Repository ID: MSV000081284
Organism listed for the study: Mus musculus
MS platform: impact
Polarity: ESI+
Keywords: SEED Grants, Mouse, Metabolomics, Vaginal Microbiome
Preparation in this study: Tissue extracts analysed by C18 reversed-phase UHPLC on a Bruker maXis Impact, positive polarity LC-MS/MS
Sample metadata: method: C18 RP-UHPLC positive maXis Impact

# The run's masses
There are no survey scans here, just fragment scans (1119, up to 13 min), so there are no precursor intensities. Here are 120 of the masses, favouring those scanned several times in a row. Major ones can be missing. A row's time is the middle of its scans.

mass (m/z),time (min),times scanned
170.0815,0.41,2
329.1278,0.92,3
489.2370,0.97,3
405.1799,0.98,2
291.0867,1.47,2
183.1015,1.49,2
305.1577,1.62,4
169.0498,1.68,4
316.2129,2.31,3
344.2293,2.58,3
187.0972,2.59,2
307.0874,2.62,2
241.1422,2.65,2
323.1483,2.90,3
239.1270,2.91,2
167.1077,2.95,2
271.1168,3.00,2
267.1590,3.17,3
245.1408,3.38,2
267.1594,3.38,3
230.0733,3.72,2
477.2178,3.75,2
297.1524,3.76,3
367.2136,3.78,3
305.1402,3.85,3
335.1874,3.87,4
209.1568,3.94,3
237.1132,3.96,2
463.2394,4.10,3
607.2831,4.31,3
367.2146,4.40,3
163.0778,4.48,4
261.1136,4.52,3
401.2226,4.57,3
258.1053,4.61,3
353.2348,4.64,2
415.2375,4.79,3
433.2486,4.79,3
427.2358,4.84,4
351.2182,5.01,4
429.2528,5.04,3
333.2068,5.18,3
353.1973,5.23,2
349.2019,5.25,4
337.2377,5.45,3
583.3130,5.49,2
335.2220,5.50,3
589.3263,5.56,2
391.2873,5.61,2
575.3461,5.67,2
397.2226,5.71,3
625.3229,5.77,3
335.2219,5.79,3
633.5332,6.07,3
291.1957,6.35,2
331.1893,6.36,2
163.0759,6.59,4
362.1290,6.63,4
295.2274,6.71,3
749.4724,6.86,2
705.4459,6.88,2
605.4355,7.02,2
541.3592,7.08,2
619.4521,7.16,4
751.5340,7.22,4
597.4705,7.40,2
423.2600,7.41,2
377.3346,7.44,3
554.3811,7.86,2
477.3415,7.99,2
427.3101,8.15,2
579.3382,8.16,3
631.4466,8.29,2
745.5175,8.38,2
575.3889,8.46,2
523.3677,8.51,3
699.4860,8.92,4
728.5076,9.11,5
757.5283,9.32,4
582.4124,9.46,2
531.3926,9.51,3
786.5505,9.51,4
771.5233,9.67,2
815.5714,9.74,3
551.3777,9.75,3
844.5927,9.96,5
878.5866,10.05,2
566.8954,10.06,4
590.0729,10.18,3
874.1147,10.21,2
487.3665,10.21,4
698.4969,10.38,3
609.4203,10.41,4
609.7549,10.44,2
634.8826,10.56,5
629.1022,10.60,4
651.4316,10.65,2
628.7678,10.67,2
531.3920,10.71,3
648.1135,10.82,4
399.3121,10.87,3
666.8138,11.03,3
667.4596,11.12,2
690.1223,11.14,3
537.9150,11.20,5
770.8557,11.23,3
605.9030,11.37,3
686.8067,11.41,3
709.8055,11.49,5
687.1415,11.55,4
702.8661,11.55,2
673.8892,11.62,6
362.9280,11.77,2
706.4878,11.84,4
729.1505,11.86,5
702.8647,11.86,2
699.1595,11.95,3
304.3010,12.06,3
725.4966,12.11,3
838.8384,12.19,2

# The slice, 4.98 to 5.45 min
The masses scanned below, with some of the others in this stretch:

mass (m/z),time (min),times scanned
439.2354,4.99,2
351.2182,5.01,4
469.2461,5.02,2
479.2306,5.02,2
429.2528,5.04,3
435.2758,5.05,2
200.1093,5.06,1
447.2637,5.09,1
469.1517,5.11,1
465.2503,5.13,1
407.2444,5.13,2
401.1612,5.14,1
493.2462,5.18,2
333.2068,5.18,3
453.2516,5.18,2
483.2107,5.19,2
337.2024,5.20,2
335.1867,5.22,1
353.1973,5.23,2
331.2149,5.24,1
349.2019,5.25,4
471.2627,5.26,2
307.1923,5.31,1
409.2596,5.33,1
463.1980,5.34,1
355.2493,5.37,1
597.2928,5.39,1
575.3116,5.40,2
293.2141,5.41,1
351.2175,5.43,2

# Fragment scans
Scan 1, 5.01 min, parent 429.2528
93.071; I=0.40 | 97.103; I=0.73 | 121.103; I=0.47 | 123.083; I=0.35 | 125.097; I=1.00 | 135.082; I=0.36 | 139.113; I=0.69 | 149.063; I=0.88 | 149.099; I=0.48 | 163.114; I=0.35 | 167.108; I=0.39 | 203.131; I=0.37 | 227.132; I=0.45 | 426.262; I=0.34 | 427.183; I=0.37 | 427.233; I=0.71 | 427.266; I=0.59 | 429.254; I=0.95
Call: By mass alone: 139.113 C9H15O+, 135.082 C9H11O+, 97.103 C7H13+, 93.071 C7H9+.

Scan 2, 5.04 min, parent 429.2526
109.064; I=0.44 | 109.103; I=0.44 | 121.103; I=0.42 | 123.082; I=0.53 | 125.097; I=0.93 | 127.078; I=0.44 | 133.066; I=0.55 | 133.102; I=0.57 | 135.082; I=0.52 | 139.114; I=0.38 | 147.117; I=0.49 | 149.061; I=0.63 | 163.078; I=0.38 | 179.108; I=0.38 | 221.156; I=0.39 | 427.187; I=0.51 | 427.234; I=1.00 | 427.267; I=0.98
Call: By mass alone: 147.117 C11H15+, 133.102 C10H13+, 125.097 C8H13O+, 123.082 C8H11O+, 121.103 C9H13+, 109.103 C8H13+.

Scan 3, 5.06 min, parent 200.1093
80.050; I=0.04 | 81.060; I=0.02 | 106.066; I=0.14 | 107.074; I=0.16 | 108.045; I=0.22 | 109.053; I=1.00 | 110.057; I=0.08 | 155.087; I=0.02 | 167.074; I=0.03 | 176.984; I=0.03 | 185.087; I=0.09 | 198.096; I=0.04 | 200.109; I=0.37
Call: By mass alone: 106.066 C7H8N+. Candidate ion formulas, none certain: C10H18NOS+ 0.43.

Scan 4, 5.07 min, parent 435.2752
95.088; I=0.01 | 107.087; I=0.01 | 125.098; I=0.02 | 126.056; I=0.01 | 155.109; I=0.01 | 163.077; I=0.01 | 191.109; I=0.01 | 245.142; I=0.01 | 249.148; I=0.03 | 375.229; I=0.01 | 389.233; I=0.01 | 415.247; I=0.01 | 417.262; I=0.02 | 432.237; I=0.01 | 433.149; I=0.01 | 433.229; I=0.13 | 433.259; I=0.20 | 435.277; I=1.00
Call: Ion formula probably C25H39O6+.

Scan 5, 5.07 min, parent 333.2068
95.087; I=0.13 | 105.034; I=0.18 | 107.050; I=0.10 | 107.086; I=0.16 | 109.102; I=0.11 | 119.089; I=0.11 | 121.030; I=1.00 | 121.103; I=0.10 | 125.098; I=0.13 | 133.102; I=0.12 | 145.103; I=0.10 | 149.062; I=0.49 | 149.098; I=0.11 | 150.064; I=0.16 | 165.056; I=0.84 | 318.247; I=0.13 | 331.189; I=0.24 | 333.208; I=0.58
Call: Likely formula C20H28O4 ([M+H]+, ion C20H29O4+). (p = 0.86).
Peaks: m/z 333.208 C20H29O4+ (precursor); m/z 165.056 C9H9O3+; m/z 133.102 C10H13+; m/z 121.103 C9H13+; m/z 121.030 C7H5O2+; m/z 109.102 C8H13+; m/z 107.086 C8H11+; m/z 107.050 C7H7O+; m/z 105.034 C7H5O+

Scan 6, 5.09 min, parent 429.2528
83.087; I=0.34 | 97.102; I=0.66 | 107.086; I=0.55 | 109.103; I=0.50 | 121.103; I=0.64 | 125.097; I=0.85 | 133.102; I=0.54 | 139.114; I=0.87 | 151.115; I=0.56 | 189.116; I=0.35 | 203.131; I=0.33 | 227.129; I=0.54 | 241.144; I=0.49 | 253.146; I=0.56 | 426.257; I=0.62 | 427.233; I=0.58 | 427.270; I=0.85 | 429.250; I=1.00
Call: By mass alone: 133.102 C10H13+, 125.097 C8H13O+, 121.103 C9H13+, 107.086 C8H11+, 97.102 C7H13+, 83.087 C6H11+.

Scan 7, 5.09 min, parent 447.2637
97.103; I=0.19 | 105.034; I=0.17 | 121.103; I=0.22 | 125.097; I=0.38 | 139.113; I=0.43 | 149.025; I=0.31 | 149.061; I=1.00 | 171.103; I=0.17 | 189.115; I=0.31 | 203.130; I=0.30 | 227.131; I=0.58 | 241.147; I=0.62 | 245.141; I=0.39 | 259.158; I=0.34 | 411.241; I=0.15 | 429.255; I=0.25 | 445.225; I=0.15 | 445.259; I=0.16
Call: Losses from the precursor: H2O to 429.255. By mass alone: 97.103 C7H13+.

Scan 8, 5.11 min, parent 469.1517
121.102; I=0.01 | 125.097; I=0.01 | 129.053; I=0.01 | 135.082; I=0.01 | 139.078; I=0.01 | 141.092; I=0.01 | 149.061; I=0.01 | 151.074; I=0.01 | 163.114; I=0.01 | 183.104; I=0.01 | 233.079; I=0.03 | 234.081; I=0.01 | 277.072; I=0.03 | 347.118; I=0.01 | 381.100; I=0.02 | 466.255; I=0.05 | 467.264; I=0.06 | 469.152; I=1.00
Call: By mass alone: 163.114 C11H15O+, 125.097 C8H13O+, 121.102 C9H13+.

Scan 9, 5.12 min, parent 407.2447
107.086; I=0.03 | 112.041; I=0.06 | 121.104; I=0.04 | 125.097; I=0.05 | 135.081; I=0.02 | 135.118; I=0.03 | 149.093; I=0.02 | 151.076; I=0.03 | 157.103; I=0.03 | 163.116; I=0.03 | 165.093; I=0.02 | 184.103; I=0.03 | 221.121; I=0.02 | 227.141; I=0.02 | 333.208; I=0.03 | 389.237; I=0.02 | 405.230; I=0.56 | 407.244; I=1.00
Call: Ion formula probably C23H35O6+. A better scan would help confirm this.

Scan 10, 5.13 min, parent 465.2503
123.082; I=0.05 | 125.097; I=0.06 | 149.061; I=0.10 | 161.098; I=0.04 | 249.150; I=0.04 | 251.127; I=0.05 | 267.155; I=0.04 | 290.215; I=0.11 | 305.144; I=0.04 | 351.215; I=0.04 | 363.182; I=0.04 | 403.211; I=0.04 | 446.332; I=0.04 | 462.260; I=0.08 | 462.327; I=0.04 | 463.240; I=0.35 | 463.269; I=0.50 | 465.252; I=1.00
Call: By mass alone: 123.082 C8H11O+.

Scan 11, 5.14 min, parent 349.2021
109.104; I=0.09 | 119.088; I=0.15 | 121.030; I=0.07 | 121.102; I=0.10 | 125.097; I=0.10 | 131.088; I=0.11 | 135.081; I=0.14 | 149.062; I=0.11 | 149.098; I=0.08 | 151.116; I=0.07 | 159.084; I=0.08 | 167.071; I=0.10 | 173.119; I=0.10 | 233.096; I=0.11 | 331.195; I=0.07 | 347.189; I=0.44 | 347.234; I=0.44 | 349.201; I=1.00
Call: Ion formula probably C20H29O5+. A better scan would help confirm this.

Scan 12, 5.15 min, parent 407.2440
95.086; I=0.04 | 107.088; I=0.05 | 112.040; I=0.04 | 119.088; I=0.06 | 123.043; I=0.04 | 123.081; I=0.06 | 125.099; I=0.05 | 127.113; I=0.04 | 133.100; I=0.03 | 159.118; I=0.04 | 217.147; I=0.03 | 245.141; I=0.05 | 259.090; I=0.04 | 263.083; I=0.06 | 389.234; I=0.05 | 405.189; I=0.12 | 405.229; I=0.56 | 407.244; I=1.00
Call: Ion formula probably C23H35O6+.

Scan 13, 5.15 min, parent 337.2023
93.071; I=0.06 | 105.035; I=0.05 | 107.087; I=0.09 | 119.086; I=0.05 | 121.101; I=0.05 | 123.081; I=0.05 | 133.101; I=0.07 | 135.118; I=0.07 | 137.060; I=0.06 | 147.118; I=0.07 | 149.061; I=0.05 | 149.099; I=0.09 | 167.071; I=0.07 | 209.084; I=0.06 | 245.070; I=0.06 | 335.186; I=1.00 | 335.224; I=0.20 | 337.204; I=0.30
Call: Ion formula probably C19H29O5+. The call may need more than this one scan.

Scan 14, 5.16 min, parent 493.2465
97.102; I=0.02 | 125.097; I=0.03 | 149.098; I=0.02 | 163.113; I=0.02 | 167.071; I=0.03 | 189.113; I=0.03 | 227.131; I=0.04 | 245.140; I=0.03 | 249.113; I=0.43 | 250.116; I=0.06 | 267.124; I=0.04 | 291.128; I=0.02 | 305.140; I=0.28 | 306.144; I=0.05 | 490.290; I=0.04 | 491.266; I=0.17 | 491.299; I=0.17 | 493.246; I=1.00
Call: By mass alone: 163.113 C11H15O+, 149.098 C10H13O+, 125.097 C8H13O+.

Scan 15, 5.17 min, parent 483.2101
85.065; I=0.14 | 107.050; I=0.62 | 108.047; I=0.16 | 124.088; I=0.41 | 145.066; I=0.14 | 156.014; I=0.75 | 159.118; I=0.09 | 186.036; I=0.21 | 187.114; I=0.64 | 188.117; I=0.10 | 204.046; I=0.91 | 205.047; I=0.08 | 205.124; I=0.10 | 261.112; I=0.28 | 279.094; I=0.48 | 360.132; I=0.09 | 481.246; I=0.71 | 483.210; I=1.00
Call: By mass alone: 159.118 C12H15+, 107.050 C7H7O+.

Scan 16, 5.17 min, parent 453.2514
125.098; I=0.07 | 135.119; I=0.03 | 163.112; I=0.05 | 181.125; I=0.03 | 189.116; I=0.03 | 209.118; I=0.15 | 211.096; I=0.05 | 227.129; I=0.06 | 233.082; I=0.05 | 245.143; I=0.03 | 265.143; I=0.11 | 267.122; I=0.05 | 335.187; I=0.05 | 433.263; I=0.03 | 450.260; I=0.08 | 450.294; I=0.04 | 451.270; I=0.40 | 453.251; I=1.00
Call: Ion formula probably C24H37O8+. Another ion of the same compound would help confirm this.

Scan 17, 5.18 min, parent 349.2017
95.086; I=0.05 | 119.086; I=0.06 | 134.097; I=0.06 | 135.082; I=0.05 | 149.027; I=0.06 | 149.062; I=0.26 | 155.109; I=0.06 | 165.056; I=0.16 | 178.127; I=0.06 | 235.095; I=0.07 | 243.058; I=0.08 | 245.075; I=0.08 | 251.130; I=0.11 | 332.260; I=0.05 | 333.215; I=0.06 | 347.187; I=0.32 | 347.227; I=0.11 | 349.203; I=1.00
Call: Likely formula C20H28O5 ([M+H]+, ion C20H29O5+).

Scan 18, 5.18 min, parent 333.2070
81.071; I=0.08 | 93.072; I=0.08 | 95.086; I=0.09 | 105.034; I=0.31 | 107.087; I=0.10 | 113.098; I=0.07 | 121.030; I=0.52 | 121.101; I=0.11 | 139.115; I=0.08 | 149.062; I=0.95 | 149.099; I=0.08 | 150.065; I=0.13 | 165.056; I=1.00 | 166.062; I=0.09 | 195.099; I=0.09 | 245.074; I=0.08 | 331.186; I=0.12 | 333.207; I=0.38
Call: Likely formula C20H28O4 ([M+H]+, ion C20H29O4+). A better scan would help confirm this. (p = 0.78).
Peaks: m/z 333.207 C20H29O4+ (precursor); m/z 165.056 C9H9O3+; m/z 121.101 C9H13+; m/z 121.030 C7H5O2+; m/z 107.087 C8H11+; m/z 105.034 C7H5O+; m/z 95.086 C7H11+; m/z 81.071 C6H9+

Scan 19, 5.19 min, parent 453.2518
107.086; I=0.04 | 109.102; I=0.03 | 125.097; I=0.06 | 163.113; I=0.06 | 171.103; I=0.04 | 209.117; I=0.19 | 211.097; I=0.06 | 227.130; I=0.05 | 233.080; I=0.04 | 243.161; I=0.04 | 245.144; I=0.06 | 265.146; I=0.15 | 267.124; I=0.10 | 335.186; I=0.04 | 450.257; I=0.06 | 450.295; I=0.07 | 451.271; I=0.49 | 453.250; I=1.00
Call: By mass alone: 171.103 C9H15O3+, 163.113 C11H15O+, 109.102 C8H13+, 107.086 C8H11+.

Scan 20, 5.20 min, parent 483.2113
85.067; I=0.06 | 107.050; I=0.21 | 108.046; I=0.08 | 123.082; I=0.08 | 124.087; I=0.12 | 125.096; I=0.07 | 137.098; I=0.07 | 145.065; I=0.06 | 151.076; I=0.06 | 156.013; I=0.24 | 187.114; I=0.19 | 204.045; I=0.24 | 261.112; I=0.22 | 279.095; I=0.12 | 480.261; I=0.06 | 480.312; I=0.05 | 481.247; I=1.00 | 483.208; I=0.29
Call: By mass alone: 123.082 C8H11O+, 107.050 C7H7O+.

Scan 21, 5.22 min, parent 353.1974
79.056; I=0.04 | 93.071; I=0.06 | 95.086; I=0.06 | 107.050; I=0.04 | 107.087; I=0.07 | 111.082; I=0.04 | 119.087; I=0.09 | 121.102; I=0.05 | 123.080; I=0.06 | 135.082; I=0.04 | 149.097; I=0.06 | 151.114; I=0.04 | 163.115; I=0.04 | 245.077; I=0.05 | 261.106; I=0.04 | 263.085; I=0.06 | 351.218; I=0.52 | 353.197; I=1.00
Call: By mass alone: 149.097 C10H13O+, 121.102 C9H13+, 119.087 C9H11+, 111.082 C7H11O+, 107.087 C8H11+, 95.086 C7H11+, 93.071 C7H9+, 79.056 C6H7+.

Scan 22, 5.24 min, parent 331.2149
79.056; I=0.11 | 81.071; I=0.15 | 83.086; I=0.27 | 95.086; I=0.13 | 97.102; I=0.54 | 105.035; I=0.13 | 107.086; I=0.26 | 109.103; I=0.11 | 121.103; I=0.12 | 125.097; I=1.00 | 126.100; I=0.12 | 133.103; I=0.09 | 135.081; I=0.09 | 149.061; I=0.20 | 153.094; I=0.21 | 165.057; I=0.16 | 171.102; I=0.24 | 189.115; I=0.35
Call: By mass alone: 133.103 C10H13+, 125.097 C8H13O+, 109.103 C8H13+, 107.086 C8H11+, 97.102 C7H13+, 95.086 C7H11+, 83.086 C6H11+, 81.071 C6H9+.

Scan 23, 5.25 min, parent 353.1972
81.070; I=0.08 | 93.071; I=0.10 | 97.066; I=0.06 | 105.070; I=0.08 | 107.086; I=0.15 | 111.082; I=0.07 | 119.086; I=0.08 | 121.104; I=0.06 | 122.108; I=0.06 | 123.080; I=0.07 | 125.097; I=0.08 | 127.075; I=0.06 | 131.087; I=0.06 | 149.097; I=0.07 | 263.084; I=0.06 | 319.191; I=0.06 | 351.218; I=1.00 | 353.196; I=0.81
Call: By mass alone: 131.087 C10H11+, 119.086 C9H11+, 107.086 C8H11+, 105.070 C8H9+, 97.066 C6H9O+, 93.071 C7H9+, 81.070 C6H9+.

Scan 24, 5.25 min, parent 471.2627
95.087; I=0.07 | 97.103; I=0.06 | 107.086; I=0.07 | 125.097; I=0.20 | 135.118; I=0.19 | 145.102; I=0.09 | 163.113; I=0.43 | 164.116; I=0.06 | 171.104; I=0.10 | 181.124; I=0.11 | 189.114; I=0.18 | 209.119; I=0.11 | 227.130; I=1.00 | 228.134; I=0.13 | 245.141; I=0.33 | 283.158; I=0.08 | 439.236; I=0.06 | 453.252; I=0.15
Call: Likely formula C24H38O9 ([M+H]+, ion C24H39O9+). (p = 0.75).
Peaks: m/z 453.252 C24H37O8+; m/z 439.236 C23H35O8+; m/z 245.141 C12H21O5+; m/z 227.130 C12H19O4+; m/z 209.119 C12H17O3+; m/z 189.114 C9H17O4+; m/z 181.124 C11H17O2+; m/z 163.113 C11H15O+; m/z 145.102 C11H13+; m/z 135.118 C10H15+; m/z 125.097 C8H13O+; m/z 107.086 C8H11+; m/z 97.103 C7H13+; m/z 95.087 C7H11+

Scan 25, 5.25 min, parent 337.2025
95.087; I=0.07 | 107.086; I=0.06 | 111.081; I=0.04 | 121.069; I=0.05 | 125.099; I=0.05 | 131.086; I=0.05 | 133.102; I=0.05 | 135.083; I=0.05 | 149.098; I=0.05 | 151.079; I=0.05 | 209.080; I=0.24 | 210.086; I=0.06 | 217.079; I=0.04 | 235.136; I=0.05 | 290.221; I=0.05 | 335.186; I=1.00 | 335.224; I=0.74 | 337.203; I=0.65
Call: Ion formula probably C19H29O5+. The call may need more than this one scan.

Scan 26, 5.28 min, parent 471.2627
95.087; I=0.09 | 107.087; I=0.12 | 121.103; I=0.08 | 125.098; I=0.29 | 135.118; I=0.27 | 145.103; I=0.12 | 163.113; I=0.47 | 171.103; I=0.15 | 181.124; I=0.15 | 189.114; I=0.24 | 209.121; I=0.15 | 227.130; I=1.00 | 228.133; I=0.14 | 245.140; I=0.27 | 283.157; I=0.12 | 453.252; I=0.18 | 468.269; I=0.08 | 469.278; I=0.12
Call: Likely formula C24H38O9 ([M+H]+, ion C24H39O9+). (p = 0.81).
Peaks: m/z 453.252 C24H37O8+; m/z 283.157 C15H23O5+; m/z 245.140 C12H21O5+; m/z 227.130 C12H19O4+; m/z 189.114 C9H17O4+; m/z 181.124 C11H17O2+; m/z 171.103 C9H15O3+; m/z 163.113 C11H15O+; m/z 135.118 C10H15+; m/z 125.098 C8H13O+; m/z 107.087 C8H11+; m/z 95.087 C7H11+

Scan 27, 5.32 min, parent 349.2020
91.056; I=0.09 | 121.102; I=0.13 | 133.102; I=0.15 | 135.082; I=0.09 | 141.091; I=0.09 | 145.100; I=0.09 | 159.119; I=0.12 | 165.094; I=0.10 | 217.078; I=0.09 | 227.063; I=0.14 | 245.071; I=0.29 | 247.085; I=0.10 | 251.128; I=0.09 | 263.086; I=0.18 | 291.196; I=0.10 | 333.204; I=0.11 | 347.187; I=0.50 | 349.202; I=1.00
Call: Likely formula C20H28O5 ([M+H]+, ion C20H29O5+).

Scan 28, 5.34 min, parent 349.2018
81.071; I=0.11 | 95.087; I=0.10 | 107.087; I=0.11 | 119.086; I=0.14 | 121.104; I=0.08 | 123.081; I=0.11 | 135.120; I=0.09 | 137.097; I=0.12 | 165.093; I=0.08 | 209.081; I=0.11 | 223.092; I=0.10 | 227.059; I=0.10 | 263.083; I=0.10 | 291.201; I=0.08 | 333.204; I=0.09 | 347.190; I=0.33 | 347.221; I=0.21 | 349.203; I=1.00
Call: Likely formula C20H28O5 ([M+H]+, ion C20H29O5+).

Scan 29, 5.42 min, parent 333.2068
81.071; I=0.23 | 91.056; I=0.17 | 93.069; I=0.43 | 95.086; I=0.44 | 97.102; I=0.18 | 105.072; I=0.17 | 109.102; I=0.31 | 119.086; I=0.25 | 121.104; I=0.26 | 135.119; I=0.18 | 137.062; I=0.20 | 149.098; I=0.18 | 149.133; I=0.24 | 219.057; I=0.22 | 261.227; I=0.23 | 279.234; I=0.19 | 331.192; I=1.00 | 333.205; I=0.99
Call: By mass alone: 149.133 C11H17+, 119.086 C9H11+, 109.102 C8H13+, 97.102 C7H13+, 95.086 C7H11+, 91.056 C7H7+, 81.071 C6H9+. Possible markers: 91.056 (benzyl or tropylium).

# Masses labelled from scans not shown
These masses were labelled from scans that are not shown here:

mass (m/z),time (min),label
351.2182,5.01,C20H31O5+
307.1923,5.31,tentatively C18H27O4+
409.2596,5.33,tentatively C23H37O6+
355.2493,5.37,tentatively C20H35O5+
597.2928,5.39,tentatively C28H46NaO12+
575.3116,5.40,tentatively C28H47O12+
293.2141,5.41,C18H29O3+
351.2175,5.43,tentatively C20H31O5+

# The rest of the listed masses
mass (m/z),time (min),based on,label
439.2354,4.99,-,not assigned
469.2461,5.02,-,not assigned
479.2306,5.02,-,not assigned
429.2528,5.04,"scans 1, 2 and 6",not assigned
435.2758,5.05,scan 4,tentatively C25H39O6+
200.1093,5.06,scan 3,not assigned
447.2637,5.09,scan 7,not assigned
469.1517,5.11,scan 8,not assigned
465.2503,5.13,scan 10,not assigned
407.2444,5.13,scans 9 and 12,tentatively C23H35O6+
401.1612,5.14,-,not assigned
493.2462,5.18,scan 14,not assigned
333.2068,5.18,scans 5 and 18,probably C20H28O4 [M+H]+
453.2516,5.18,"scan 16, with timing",probably [M+H-H2O]+ of the molecule that gives 471.2627 (C24H38O9)
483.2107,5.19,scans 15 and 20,not assigned
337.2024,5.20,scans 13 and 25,tentatively C19H29O5+
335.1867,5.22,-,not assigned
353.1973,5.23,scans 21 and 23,not assigned
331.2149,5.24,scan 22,not assigned
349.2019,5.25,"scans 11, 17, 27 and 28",probably C20H28O5 [M+H]+
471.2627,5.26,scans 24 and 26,probably C24H38O9 [M+H]+
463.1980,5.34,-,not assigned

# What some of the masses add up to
- At 5.26 min, 2 masses probably come from one molecule, C24H38O9: 471.2627 [M+H]+ and 453.2516 [M+H-H2O]+.